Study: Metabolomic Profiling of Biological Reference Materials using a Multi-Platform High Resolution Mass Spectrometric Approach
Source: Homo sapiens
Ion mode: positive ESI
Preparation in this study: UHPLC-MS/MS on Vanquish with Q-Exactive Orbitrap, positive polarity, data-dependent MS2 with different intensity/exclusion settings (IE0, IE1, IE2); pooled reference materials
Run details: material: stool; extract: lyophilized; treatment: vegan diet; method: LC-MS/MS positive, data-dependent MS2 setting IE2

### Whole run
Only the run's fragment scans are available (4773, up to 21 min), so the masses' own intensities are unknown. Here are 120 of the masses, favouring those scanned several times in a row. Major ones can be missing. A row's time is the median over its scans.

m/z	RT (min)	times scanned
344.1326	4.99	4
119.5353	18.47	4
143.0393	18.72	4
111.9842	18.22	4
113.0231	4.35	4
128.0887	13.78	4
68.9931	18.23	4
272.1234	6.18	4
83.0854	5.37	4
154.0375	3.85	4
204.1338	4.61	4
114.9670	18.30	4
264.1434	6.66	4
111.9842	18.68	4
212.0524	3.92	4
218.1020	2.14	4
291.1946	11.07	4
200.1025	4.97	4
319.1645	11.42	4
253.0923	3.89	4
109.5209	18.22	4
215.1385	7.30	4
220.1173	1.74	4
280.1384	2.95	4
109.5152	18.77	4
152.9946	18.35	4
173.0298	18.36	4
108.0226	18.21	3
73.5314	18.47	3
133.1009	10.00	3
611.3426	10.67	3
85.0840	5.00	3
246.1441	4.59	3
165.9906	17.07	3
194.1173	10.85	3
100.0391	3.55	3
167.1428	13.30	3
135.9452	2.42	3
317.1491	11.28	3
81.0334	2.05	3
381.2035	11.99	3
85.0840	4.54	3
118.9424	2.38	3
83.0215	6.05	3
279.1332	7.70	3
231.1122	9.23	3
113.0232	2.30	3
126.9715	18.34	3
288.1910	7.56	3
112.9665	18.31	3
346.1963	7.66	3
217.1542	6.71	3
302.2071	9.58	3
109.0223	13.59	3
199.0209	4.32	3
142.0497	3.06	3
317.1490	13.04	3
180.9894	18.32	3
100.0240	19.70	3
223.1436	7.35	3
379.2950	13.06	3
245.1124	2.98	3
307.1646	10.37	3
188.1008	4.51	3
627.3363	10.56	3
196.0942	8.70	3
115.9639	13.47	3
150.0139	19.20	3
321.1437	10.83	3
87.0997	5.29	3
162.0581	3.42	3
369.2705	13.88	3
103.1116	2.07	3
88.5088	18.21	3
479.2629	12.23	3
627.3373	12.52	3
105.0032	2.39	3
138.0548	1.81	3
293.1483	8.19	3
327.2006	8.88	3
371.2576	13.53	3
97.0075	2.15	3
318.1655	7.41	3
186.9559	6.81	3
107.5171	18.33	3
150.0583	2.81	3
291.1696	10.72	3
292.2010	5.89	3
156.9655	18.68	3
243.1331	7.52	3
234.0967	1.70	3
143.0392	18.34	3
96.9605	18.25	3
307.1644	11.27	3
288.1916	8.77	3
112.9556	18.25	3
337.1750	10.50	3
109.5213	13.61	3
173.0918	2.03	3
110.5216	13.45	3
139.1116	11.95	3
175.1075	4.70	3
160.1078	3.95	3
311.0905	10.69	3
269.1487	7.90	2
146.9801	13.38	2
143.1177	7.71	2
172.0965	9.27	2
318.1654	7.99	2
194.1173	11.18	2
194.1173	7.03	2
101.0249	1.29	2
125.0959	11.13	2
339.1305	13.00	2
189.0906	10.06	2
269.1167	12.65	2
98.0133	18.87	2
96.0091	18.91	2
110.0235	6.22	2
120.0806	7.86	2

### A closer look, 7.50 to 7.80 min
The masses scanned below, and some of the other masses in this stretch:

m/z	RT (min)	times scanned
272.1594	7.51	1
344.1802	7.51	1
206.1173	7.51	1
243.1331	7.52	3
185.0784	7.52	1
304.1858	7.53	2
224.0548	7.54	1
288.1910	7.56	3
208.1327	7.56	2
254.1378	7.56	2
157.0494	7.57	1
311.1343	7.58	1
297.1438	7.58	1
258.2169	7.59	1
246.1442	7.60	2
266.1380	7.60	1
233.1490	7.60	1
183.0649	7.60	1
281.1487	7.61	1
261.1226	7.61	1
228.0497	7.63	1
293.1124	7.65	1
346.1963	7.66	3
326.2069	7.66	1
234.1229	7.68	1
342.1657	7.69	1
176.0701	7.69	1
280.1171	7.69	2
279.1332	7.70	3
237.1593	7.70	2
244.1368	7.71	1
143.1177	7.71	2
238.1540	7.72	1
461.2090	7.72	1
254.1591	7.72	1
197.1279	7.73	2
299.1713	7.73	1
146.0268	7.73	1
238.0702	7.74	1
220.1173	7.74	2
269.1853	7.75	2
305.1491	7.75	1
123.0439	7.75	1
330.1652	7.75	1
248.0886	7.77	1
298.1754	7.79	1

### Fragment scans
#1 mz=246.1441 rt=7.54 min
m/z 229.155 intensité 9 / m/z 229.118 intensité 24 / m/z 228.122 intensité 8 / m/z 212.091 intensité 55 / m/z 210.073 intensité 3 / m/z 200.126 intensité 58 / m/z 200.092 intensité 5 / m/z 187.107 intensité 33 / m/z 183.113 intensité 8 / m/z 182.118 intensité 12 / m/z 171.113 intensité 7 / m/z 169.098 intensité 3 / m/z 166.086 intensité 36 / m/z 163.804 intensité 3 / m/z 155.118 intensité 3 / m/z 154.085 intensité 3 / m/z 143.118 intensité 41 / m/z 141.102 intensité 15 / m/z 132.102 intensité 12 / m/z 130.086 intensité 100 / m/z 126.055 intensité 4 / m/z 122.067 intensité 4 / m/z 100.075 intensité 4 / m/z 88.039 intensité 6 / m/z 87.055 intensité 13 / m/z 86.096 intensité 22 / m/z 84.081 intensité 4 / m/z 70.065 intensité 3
C10H20N3O4+; most likely C10H19N3O4 as [M+H]+. No structure assigned. Class: Carboxylic acids and derivatives.
Assigned peaks:
  229.118 C10H17N2O4+ (loss of NH3)
  200.092 C9H14NO4+ (loss of CH6N2)
  187.107 C8H15N2O3+ (loss of C2H5NO)
  183.113 C9H15N2O2+ (loss of CH5NO2)
  171.113 C8H15N2O2+ (loss of C2H5NO2)
  166.086 C9H12NO2+
  143.118 C7H15N2O+
  141.102 C7H13N2O+
  132.102 C6H14NO2+
  130.086 C6H12NO2+
  88.039 C3H6NO2+
  87.055 C3H7N2O+
  86.096 C5H12N+

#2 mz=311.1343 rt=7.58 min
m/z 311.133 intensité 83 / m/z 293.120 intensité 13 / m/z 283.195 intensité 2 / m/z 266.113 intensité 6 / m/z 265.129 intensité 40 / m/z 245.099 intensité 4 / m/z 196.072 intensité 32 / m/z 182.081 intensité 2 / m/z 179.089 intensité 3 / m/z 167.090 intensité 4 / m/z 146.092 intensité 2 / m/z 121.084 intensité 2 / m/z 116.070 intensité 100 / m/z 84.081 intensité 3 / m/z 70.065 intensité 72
C13H19N4O5+; most likely C13H18N4O5 as [M+H]+. No structure assigned.
Assigned peaks:
  311.133 C13H19N4O5+ precursor
  266.113 C12H16N3O4+ (loss of CH3NO)
  265.129 C12H17N4O3+ (loss of CH2O2)
  196.072 C8H10N3O3+
  116.070 C5H10NO2+
  70.065 C4H8N+

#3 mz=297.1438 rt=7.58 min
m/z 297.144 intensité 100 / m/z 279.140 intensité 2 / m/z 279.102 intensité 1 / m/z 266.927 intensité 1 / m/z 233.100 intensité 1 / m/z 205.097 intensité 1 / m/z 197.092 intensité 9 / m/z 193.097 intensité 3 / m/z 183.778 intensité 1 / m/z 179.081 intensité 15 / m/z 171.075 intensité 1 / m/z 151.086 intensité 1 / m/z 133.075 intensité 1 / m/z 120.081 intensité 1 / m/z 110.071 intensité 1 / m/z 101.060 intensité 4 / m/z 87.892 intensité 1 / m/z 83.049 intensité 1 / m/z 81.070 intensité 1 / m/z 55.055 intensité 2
Tentative composition C14H21N2O5+.
Assigned peaks:
  297.144 C14H21N2O5+ precursor
  205.097 C11H13N2O2+ (loss of C3H8O3)
  197.092 C9H13N2O3+
  193.097 C10H13N2O2+
  179.081 C9H11N2O2+
  151.086 C8H11N2O+
  133.075 C8H9N2+
  120.081 C8H10N+
  101.060 C5H9O2+
  83.049 C5H7O+
  81.070 C6H9+
  55.055 C4H7+

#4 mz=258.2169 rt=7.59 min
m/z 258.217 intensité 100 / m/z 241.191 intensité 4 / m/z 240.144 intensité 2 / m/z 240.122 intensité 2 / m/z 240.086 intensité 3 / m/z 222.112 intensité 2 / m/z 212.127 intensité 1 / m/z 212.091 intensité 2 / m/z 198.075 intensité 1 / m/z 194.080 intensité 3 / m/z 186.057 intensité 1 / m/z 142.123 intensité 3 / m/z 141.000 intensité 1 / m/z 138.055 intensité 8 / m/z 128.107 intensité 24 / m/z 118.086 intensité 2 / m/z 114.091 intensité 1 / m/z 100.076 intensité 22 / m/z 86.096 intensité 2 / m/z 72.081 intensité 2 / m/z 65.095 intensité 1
C13H28N3O2+; most likely C13H27N3O2 as [M+H]+. No structure assigned.
Assigned peaks:
  258.217 C13H28N3O2+ precursor
  241.191 C13H25N2O2+ (loss of NH3)
  142.123 C8H16NO+
  138.055 C7H8NO2+
  128.107 C7H14NO+
  118.086 C5H12NO2+
  114.091 C6H12NO+
  100.076 C5H10NO+
  86.096 C5H12N+
  72.081 C4H10N+
Chance of each structure for C13H27N3O2 [M+H]+:
  CCCC(=O)NCCCCNCCCNC(C)=O (in silico) 0.12
  CCCC(=O)NCCCNCCCCNC(C)=O (in silico) 0.07
  other 0.81

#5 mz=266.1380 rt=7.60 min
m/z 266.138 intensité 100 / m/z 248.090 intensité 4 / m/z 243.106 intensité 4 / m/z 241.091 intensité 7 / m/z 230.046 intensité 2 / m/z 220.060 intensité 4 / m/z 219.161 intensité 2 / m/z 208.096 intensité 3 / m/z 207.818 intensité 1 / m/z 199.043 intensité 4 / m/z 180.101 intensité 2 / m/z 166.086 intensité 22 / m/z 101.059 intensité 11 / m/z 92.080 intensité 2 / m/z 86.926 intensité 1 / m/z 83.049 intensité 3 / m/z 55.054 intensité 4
Ion formula C14H20NO4+; adduct and structure open.
Assigned peaks:
  266.138 C14H20NO4+ precursor
  208.096 C11H14NO3+ (loss of C3H6O)
  180.101 C10H14NO2+ (loss of C4H6O2)
  166.086 C9H12NO2+
  101.059 C5H9O2+
  83.049 C5H7O+
  55.054 C4H7+

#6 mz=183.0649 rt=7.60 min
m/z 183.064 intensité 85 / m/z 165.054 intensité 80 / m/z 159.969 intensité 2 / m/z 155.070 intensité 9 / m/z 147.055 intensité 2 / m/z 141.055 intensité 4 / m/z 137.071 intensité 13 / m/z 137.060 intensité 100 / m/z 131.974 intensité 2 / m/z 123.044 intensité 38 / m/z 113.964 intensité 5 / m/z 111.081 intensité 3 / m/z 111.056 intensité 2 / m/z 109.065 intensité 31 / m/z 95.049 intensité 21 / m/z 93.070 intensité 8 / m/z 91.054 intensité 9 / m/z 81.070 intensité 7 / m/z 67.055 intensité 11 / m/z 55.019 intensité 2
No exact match. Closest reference: 3,4-dihydroxyphenylglycol, OCC(O)c1ccc(O)c(O)c1 ([M+H-H2O]+ 153.0546), shifted by +30.0106 (+CH2O). Ion formula C9H11O4+. The link is tentative.
Assigned peaks:
  183.064 C9H11O4+ precursor
  165.054 C9H9O3+ (loss of H2O)
  155.070 C8H11O3+ (loss of CO)
  141.055 C7H9O3+ (loss of C2H2O)
  137.060 C8H9O2+ (loss of CH2O2)
  123.044 C7H7O2+ (loss of C2H4O2)
  111.081 C7H11O+ (loss of C2O3)
  109.065 C7H9O+ (loss of C2H2O3)
  95.049 C6H7O+ (loss of C3H4O3)
  93.070 C7H9+ (loss of C2H2O4)
  81.070 C6H9+

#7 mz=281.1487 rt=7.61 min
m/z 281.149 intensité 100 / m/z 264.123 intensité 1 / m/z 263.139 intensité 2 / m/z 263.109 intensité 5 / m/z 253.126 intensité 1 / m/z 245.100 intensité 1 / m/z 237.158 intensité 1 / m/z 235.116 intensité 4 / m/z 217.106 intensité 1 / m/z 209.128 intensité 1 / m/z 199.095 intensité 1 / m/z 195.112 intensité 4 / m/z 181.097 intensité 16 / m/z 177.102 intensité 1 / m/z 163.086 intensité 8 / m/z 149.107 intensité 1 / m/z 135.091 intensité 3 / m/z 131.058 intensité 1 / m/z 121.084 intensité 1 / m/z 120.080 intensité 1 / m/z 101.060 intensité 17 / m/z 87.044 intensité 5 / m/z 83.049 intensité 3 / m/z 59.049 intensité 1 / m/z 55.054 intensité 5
Tentative composition C14H21N2O4+.
Assigned peaks:
  281.149 C14H21N2O4+ precursor
  263.139 C14H19N2O3+ (loss of H2O)
  195.112 C10H15N2O2+ (loss of C4H6O2)
  181.097 C9H13N2O2+
  177.102 C10H13N2O+
  163.086 C9H11N2O+
  135.091 C8H11N2+
  101.060 C5H9O2+
  87.044 C4H7O2+
  83.049 C5H7O+
  59.049 C3H7O+
  55.054 C4H7+

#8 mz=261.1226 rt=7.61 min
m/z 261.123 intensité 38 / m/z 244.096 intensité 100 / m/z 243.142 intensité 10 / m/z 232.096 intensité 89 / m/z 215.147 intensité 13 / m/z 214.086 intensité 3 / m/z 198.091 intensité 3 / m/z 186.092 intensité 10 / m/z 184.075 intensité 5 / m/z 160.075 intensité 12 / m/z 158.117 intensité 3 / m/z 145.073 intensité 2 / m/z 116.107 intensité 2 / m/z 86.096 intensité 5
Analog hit: Piperine | O=C(C=CC=Cc1ccc2c(c1)OCO2)N1CCCCC1 | [M+NH4]+ | delta -42.0470 | -C3H6. So [M+NH4]+ of C14H13NO3. The scaffold is a hypothesis.
Assigned peaks:
  261.123 C14H17N2O3+ precursor
  244.096 C14H14NO3+ (loss of NH3)
  232.096 C13H14NO3+ (loss of CH3N)
  214.086 C13H12NO2+ (loss of CH5NO)
  198.091 C13H12NO+ (loss of CH5NO2)
  186.092 C12H12NO+ (loss of C2H5NO2)
  184.075 C12H10NO+ (loss of C2H7NO2)
  160.075 C10H10NO+

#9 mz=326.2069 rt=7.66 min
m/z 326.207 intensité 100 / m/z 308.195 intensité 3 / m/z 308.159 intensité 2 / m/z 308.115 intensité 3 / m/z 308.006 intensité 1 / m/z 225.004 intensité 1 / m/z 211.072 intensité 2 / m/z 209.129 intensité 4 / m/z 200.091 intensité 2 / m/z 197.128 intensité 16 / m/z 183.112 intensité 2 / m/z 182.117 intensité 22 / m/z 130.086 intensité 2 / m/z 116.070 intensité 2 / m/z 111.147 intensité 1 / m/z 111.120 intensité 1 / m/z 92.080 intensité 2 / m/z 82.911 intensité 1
C16H28N3O4+; most likely C16H27N3O4 as [M+H]+. No structure assigned. Class: Polypeptides. A better scan would help confirm this.
Assigned peaks:
  326.207 C16H28N3O4+ precursor
  209.129 C11H17N2O2+
  200.091 C9H14NO4+
  197.128 C10H17N2O2+
  183.112 C9H15N2O2+
  182.117 C10H16NO2+
  130.086 C6H12NO2+
  116.070 C5H10NO2+
Chance of each structure for C16H27N3O4 [M+H]+:
  Ile-Pro-Pro, CCC(C)C(N)C(=O)N1CCCC1C(=O)N1CCCC1C(=O)O 0.45
  Leu-Pro-Pro, CC(C)CC(N)C(=O)N1CCCC1C(=O)N1CCCC1C(=O)O 0.10
  other 0.45

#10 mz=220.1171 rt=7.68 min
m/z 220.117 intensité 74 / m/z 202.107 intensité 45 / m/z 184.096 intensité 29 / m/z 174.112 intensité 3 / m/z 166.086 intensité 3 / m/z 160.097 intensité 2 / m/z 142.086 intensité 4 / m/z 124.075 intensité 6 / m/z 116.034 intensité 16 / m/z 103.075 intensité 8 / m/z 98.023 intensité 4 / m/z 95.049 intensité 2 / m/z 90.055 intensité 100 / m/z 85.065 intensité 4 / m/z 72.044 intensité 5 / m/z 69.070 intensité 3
C9H17NO5, seen as [M+H]+. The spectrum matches pantothenic acid, CC(C)(CO)C(O)C(=O)NCCC(=O)O (MSI level 2).
Assigned peaks:
  220.117 C9H18NO5+ precursor
  202.107 C9H16NO4+ (loss of H2O)
  184.096 C9H14NO3+ (loss of 2 H2O)
  174.112 C8H16NO3+ (loss of CH2O2)
  166.086 C9H12NO2+ (loss of 3 H2O)
  160.097 C7H14NO3+ (loss of C2H4O2)
  142.086 C7H12NO2+ (loss of C2H6O3)
  124.075 C7H10NO+
  116.034 C4H6NO3+
  103.075 C5H11O2+
  98.023 C4H4NO2+
  95.049 C6H7O+
  90.055 C3H8NO2+
  85.065 C5H9O+
  72.044 C3H6NO+
  69.070 C5H9+

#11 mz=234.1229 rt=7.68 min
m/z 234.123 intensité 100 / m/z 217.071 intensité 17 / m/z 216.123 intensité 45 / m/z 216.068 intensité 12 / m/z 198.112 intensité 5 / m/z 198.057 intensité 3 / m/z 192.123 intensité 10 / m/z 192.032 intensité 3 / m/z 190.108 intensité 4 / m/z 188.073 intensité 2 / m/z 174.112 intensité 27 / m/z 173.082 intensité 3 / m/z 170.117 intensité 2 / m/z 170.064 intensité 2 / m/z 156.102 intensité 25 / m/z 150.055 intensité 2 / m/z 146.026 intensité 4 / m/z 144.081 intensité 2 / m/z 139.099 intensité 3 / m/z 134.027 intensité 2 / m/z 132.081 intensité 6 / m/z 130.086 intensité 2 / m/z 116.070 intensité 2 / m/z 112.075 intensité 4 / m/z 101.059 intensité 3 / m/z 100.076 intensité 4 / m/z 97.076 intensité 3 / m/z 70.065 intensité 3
By mass alone: 173.082 C9H9N4+, 156.102 C8H14NO2+, 132.081 C9H10N+, 130.086 C6H12NO2+, 116.070 C5H10NO2+, 112.075 C6H10NO+, 101.059 C5H9O2+, 100.076 C5H10NO+, 97.076 C5H9N2+, 70.065 C4H8N+.

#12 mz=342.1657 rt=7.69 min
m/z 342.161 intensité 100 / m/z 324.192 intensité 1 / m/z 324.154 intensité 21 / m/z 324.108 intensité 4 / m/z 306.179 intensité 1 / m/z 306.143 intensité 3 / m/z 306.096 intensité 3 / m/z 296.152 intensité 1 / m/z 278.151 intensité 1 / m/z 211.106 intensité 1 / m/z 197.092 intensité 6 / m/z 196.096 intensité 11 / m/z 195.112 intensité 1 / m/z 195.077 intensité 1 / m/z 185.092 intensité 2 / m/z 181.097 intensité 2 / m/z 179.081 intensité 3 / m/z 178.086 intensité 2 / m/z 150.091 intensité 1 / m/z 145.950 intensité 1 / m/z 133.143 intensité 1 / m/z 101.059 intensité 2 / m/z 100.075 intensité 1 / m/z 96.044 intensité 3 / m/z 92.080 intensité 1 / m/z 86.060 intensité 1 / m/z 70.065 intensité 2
Formula candidates: C15H24N3O6+, score 0.81. If right, neutral C15H23N3O6, [M+H]+. If C15H24N3O6+: peaks explained: 324.154 C15H22N3O5+, 306.143 C15H20N3O4+, 197.092 C9H13N2O3+, 196.096 C10H14NO3+, 195.112 C10H15N2O2+, 185.092 C8H13N2O3+, 181.097 C9H13N2O2+, 179.081 C9H11N2O2+, 178.086 C10H12NO2+, 150.091 C9H12NO+, 101.059 C5H9O2+, 100.075 C5H10NO+, 96.044 C5H6NO+, 86.060 C4H8NO+, 70.065 C4H8N+.

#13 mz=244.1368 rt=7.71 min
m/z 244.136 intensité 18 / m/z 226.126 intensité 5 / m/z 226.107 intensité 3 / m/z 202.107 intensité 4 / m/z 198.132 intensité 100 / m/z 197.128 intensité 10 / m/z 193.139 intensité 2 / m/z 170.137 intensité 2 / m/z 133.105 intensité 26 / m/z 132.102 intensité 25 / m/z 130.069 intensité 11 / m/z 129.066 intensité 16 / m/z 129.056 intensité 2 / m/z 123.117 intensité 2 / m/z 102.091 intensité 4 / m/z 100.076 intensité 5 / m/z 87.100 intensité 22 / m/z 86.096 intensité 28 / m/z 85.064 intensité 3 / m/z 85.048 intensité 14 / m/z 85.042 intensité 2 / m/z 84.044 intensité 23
Ion formula C11H19N2O4+; adduct and structure open. The selected precursor is its M+1 isotope peak.

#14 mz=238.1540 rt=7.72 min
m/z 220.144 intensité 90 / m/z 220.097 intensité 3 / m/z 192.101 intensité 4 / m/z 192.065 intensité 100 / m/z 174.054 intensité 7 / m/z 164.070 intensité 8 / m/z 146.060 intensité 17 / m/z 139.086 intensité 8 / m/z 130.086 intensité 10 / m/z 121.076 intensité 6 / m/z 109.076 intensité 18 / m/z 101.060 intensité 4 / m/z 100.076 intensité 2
Tentative composition C12H20N3O2+. Another ion of the same compound would help confirm this.
Assigned peaks:
  220.144 C12H18N3O+ (loss of H2O)
  192.101 C11H14NO2+ (loss of CH6N2)
  164.070 C9H10NO2+ (loss of C3H10N2)
  146.060 C9H8NO+
  139.086 C7H11N2O+ (loss of C5H9NO)
  130.086 C6H12NO2+
  121.076 C7H9N2+
  109.076 C6H9N2+

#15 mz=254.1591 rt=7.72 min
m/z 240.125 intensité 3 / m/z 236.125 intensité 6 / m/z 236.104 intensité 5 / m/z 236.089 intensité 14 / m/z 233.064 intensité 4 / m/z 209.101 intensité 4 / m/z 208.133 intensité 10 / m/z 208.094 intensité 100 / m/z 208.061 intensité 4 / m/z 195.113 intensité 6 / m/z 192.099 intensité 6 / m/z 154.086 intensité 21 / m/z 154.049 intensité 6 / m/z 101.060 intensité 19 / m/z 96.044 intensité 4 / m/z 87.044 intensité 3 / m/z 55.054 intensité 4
Tentative composition C10H24NO6+. This spectrum alone may not be enough to confirm it.
Assigned peaks:
  154.086 C8H12NO2+
  101.060 C5H9O2+

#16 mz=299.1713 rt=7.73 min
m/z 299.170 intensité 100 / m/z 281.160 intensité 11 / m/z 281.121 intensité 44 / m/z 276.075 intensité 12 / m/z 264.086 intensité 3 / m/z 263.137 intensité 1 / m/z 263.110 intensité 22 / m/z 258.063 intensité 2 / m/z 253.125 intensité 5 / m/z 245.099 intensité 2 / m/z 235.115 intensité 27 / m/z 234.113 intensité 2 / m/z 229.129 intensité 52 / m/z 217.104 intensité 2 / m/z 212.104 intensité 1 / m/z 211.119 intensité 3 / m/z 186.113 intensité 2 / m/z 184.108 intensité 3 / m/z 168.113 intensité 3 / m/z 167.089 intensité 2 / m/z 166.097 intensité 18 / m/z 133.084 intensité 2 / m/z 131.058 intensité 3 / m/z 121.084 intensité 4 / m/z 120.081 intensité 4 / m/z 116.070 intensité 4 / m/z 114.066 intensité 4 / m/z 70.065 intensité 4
By mass alone: 168.113 C8H14N3O+, 166.097 C8H12N3O+, 120.081 C8H10N+, 116.070 C5H10NO2+, 114.066 C4H8N3O+, 70.065 C4H8N+.

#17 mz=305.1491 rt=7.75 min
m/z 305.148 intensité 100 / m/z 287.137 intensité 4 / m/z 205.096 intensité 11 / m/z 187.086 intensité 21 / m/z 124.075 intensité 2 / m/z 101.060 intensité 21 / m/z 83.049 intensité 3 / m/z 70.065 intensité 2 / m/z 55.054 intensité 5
Tentative composition C16H21N2O4+.
Assigned peaks:
  305.148 C16H21N2O4+ precursor
  187.086 C11H11N2O+
  124.075 C7H10NO+
  101.060 C5H9O2+
  83.049 C5H7O+
  70.065 C4H8N+
  55.054 C4H7+

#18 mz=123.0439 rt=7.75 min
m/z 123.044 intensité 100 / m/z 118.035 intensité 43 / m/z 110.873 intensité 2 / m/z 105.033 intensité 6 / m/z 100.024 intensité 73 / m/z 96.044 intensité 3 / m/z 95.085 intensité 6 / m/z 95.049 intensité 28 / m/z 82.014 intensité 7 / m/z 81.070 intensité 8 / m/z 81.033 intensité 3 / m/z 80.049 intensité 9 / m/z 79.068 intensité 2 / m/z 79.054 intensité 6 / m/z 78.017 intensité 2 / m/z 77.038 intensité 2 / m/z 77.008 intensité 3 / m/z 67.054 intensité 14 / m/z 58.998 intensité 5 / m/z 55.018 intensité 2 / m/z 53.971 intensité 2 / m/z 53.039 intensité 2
C7H7O2+; most likely C7H6O2 as [M+H]+. No structure assigned.

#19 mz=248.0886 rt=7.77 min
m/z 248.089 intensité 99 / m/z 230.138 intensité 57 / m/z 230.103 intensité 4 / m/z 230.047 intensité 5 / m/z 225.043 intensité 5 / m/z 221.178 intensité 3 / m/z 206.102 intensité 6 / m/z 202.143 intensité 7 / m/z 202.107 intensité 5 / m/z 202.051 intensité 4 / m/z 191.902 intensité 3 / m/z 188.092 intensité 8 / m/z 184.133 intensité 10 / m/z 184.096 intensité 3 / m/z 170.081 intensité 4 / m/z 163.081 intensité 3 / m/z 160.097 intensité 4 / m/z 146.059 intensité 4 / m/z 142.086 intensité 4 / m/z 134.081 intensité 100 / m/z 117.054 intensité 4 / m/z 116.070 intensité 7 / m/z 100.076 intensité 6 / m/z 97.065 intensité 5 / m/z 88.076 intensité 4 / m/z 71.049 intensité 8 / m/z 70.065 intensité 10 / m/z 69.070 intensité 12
C11H15NNaO4+; most likely C11H15NO4 as [M+Na]+. No structure assigned. Another ion of the same compound would help confirm this.
Assigned peaks:
  248.089 C11H15NNaO4+ precursor
  188.092 C8H14NO4+ (loss of C3HNa)
  160.097 C7H14NO3+ (loss of C4HNaO)
  134.081 C5H12NO3+
  116.070 C5H10NO2+
  100.076 C5H10NO+
  97.065 C6H9O+
  88.076 C4H10NO+
  71.049 C4H7O+
  70.065 C4H8N+
  69.070 C5H9+

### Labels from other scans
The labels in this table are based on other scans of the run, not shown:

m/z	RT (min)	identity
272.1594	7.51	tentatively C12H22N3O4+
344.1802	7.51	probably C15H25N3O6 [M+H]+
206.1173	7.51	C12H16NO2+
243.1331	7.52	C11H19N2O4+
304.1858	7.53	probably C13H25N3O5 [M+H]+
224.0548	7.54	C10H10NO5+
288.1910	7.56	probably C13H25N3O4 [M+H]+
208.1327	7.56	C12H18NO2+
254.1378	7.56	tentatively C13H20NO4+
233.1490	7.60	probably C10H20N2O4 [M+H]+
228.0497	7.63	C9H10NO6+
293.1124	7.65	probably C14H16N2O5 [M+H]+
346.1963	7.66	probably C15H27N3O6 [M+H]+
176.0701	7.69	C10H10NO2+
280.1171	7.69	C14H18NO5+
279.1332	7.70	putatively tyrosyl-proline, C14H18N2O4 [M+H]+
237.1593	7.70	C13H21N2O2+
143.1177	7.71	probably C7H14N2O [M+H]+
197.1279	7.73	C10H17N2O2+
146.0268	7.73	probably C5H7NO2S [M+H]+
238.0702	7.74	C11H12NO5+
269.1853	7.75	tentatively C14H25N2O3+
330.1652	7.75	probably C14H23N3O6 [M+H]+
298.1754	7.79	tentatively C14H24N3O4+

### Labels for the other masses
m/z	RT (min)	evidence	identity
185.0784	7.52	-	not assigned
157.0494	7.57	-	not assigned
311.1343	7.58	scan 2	probably C13H18N4O5 [M+H]+
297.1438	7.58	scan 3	tentatively C14H21N2O5+
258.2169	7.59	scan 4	probably C13H27N3O2 [M+H]+
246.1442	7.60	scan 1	probably C10H19N3O4 [M+H]+
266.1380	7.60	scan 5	C14H20NO4+
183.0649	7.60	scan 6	C9H11O4+
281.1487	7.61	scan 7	tentatively C14H21N2O4+
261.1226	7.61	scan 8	probably C14H13NO3 [M+NH4]+
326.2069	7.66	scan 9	probably C16H27N3O4 [M+H]+
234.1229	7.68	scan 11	not assigned
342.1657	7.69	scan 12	not assigned
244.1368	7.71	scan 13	perhaps an isotope peak of C11H19N2O4+
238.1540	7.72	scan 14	tentatively C12H20N3O2+
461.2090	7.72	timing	probably [2M+Na]+ of the molecule that gives 220.1173 (putatively pantothenic acid)
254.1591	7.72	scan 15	tentatively C10H24NO6+
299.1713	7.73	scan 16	not assigned
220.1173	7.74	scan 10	putatively pantothenic acid, C9H17NO5 [M+H]+
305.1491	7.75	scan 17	tentatively C16H21N2O4+
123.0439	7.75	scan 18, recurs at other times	probably C7H6O2 [M+H]+ (perhaps background, or a peak's tail)
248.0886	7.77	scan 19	probably C11H15NO4 [M+Na]+

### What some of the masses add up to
- At 7.74 min, 2 masses probably come from one molecule, putatively pantothenic acid (C9H17NO5): 220.1173 [M+H]+ and 461.2090 [2M+Na]+.